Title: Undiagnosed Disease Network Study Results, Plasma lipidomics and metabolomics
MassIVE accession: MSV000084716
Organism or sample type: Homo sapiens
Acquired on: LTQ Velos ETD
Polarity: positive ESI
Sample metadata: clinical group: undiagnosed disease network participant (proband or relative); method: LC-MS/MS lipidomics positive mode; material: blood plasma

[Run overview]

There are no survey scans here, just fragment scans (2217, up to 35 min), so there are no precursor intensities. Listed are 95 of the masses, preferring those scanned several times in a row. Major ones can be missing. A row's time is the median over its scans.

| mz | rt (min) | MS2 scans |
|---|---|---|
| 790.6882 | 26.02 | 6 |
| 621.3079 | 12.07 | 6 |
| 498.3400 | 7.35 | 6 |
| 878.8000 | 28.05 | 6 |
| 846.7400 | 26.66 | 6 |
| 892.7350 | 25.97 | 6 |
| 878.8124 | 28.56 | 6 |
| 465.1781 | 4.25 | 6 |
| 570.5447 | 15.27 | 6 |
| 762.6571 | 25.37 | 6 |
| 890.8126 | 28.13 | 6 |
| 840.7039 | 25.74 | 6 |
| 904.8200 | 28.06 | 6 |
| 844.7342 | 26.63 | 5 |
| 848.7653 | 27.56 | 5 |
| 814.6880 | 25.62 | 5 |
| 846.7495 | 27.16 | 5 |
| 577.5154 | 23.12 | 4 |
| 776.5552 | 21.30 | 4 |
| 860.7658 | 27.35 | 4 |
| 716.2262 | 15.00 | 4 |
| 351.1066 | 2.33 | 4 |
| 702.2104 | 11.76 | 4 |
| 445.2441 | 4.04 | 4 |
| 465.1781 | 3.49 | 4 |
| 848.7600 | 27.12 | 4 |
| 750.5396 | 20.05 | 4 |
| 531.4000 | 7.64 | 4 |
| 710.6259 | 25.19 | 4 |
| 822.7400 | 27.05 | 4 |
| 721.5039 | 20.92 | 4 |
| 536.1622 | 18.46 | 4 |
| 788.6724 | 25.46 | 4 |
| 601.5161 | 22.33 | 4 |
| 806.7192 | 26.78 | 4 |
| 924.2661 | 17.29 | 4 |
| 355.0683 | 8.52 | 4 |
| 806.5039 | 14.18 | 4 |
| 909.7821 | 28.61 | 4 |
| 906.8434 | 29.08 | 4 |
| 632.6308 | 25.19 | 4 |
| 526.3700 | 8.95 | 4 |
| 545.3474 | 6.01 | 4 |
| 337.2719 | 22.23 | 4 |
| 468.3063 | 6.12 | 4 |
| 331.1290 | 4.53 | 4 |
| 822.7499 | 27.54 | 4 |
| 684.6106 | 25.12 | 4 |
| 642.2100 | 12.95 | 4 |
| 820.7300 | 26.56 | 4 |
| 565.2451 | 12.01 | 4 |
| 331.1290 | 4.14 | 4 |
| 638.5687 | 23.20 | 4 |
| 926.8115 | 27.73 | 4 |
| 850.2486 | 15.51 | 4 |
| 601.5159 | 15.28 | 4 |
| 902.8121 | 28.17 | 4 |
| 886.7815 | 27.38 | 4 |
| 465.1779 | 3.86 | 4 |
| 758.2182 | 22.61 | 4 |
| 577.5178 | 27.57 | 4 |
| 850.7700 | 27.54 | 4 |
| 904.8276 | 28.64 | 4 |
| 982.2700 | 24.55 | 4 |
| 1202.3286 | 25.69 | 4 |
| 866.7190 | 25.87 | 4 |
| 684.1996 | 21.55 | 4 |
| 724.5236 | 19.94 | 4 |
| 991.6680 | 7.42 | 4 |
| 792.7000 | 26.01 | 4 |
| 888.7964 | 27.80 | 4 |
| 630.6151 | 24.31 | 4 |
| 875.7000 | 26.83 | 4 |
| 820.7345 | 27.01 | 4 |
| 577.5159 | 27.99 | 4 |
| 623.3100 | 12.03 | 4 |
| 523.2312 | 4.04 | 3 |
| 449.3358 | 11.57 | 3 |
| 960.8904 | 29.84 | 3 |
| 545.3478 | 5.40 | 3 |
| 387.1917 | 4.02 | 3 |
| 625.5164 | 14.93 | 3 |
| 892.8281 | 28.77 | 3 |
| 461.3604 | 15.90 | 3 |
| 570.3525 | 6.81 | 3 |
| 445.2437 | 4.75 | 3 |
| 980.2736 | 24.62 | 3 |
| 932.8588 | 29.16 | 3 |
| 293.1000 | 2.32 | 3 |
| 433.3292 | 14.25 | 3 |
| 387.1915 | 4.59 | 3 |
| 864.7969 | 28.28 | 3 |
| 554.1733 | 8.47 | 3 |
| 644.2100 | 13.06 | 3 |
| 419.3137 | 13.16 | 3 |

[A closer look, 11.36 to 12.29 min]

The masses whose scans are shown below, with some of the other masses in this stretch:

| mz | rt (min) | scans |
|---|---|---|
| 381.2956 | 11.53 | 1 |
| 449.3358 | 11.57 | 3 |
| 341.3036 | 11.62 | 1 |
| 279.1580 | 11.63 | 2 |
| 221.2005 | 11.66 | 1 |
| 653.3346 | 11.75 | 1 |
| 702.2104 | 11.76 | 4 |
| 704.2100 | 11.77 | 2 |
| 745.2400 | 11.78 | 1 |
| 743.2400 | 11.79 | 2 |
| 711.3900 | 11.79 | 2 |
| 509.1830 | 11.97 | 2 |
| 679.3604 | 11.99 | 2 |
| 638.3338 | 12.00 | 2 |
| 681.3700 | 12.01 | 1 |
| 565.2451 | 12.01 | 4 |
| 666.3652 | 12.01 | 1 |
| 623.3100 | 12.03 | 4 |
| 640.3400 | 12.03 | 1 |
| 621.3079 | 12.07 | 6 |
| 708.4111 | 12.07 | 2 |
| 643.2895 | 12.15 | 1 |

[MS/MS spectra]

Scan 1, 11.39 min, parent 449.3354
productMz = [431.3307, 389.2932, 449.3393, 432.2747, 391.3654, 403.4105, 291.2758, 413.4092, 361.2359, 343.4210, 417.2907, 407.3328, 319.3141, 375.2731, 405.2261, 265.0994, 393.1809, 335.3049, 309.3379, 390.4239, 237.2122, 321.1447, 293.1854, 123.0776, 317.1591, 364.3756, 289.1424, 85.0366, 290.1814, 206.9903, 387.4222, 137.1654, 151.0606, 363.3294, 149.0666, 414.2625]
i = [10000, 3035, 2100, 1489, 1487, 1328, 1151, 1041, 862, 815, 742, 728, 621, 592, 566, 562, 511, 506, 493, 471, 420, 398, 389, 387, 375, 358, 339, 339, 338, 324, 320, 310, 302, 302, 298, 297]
Tentative composition C26H45N2O4+.

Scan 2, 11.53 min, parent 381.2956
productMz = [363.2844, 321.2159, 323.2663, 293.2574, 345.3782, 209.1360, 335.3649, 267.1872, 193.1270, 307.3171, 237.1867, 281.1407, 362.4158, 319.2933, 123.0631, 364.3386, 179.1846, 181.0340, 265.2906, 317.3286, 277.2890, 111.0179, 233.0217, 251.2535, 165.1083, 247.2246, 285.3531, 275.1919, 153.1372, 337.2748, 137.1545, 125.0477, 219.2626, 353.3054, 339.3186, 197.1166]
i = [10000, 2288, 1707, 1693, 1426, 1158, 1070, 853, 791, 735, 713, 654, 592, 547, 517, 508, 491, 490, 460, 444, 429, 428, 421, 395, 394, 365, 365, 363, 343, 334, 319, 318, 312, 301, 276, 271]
Tentative composition C21H42NaO4+. A better scan would help confirm this.

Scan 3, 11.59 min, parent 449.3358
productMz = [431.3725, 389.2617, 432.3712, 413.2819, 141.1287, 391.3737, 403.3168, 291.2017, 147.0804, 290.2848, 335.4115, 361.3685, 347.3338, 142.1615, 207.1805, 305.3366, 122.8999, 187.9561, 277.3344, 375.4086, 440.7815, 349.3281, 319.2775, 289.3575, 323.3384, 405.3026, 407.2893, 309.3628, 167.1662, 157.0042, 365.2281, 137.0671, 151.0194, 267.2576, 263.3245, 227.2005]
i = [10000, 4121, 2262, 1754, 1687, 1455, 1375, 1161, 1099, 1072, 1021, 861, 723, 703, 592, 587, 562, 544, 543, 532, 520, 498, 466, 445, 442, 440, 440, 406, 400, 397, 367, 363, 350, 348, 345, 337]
Tentative composition C26H45N2O4+. A better scan would help confirm this. Some main peaks are unassigned, so the spectrum may be mixed.

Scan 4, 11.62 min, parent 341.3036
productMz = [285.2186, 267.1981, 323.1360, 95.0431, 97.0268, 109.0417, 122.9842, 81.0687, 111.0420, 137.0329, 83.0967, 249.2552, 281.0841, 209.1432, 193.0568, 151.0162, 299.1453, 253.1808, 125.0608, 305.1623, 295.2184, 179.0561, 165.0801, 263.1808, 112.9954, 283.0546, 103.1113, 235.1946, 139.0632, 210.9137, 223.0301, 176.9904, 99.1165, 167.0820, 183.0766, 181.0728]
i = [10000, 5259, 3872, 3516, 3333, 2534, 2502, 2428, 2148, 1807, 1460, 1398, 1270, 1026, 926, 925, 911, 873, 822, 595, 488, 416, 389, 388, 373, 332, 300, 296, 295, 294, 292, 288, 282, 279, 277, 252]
Tentative composition C21H41O3+. A better scan would help confirm this. Some main peaks are unassigned, so the spectrum may be mixed.

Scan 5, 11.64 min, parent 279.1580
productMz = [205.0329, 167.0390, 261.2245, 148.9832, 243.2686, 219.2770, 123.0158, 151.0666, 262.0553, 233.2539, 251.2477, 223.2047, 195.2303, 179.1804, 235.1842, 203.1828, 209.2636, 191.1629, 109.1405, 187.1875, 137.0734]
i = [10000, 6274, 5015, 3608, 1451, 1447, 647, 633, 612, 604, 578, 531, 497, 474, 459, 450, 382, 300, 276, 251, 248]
The ion is C16H23O4+. A better scan would help confirm this. Some main peaks are unassigned, so the spectrum may be mixed.

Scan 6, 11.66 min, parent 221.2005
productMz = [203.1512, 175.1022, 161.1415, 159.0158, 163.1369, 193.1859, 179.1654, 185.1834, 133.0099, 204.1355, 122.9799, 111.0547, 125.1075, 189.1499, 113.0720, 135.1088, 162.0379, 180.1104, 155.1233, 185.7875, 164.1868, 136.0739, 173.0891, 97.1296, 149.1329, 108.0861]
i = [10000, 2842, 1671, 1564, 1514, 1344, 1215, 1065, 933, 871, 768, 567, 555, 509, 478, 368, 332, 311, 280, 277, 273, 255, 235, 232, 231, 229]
By mass alone: 125.1075 C7H13N2+. No formula scored well. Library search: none.

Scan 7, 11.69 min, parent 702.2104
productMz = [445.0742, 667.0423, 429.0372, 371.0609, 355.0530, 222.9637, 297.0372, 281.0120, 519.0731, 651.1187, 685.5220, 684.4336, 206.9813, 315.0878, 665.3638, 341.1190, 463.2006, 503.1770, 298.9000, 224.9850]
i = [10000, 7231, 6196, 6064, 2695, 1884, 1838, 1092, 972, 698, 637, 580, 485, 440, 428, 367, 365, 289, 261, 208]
Reads as siloxane background ion. A better scan would help confirm this.

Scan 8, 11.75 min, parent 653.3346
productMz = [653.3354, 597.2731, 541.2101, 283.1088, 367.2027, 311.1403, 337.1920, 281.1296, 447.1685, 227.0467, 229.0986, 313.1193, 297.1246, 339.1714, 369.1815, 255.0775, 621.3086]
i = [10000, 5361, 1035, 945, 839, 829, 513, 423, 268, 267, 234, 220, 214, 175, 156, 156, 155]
Neutral losses: C4H8 to 597.2731. Candidate ion formulas, none certain: C34H55O8P2+, score 0.43. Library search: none.

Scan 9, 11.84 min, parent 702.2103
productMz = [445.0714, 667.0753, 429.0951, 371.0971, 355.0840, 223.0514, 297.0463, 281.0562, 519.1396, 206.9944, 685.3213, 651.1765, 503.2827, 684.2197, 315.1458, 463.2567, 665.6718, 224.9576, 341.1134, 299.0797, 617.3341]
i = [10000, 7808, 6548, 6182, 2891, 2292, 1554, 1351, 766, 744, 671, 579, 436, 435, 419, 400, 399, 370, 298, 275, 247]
Reads as siloxane background ion. A better scan would help confirm this.

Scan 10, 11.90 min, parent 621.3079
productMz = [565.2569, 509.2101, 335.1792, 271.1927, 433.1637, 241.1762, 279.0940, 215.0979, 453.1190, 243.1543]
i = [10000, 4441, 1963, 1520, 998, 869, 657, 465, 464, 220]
The ion is C33H51O7P2+. A better scan would help confirm this. Some main peaks are unassigned, so the spectrum may be mixed.

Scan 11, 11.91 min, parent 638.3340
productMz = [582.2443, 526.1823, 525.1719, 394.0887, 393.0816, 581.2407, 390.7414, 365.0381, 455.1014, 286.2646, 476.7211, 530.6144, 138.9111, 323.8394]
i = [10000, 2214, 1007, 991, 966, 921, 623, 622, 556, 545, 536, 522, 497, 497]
Tentative composition C33H54NO7P2+. This ion alone may not settle the call. Some main peaks are unassigned, so the spectrum may be mixed.

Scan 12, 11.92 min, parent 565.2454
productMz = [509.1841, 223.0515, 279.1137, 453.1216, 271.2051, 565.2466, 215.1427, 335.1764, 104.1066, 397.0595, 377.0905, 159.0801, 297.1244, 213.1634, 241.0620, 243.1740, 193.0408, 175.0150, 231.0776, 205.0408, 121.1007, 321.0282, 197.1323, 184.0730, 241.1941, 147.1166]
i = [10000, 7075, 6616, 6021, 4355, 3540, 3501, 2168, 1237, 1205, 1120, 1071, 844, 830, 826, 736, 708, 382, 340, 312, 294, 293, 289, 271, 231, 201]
Neutral losses: C4H8 to 509.1841. Tentative composition C29H43O7P2+.

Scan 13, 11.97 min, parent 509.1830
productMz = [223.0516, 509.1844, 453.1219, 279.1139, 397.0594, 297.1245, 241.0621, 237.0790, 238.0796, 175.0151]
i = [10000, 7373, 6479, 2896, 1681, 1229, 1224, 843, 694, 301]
Reads as metal adduct ion.

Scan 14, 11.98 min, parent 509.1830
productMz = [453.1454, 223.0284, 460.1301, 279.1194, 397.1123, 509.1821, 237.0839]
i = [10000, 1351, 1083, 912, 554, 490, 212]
Candidate ion formulas, none certain: C26H29N4O5S+, score 0.14. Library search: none.

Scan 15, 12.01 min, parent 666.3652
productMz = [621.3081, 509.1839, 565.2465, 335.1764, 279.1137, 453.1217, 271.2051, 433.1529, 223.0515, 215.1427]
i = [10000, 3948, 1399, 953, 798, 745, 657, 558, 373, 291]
Neutral losses: C2H7N to 621.3081. Candidate ion formulas, none certain: C35H58NO7P2+, score 0.52. If right, neutral C35H57NO7P2, [M+H]+. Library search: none.

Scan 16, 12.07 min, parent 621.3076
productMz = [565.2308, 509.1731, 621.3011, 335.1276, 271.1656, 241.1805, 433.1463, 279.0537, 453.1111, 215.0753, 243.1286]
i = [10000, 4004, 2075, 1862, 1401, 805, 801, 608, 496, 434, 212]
The ion is C33H51O7P2+. A better scan would help confirm this. Some main peaks are unassigned, so the spectrum may be mixed.

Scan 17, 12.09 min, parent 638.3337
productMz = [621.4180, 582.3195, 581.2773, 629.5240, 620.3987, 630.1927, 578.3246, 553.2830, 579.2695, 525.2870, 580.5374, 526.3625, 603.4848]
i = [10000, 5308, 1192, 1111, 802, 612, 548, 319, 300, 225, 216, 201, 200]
The ion is C33H54NO7P2+. This ion alone may not settle the call. Some main peaks are unassigned, so the spectrum may be mixed.

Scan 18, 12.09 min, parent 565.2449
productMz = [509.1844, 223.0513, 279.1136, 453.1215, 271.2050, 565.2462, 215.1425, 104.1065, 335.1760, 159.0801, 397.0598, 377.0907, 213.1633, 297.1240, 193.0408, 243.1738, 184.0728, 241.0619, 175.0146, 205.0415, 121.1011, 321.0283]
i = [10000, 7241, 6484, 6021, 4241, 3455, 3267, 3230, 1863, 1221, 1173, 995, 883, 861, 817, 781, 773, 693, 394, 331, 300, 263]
Neutral losses: C4H8 to 509.1844. Tentative composition C29H43O7P2+.

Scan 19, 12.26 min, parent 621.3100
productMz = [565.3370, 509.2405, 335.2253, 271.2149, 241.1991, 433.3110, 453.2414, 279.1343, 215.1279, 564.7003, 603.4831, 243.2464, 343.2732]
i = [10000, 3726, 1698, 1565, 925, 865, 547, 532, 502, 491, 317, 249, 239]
The ion is C33H51O7P2+. A better scan would help confirm this. Some main peaks are unassigned, so the spectrum may be mixed.

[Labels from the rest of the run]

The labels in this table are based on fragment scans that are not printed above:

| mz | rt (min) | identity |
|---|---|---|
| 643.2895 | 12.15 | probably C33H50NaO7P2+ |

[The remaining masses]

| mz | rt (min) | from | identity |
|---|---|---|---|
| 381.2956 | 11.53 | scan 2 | tentatively C21H42NaO4+ |
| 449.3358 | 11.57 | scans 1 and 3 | tentatively C26H45N2O4+ |
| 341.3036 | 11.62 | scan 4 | tentatively C21H41O3+ (the spectrum may be mixed) |
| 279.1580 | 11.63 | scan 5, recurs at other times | probably C16H23O4+ (the spectrum may be mixed) (perhaps background, or a peak's tail) |
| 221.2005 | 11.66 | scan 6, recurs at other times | unassigned (perhaps background, or a peak's tail) |
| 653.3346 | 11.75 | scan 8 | unassigned |
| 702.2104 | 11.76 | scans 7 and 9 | probably a siloxane background ion |
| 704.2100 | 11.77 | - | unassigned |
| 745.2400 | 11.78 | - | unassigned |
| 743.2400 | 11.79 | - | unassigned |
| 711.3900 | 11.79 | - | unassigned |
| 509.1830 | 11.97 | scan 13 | probably a metal adduct ion |
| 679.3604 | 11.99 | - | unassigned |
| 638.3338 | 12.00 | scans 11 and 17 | tentatively C33H54NO7P2+ (the spectrum may be mixed) |
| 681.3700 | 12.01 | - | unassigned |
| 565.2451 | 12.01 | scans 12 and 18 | tentatively C29H43O7P2+ |
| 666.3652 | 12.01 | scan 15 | unassigned |
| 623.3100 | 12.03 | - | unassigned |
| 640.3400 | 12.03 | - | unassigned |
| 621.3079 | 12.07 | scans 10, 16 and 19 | probably C33H51O7P2+ (the spectrum may be mixed) |
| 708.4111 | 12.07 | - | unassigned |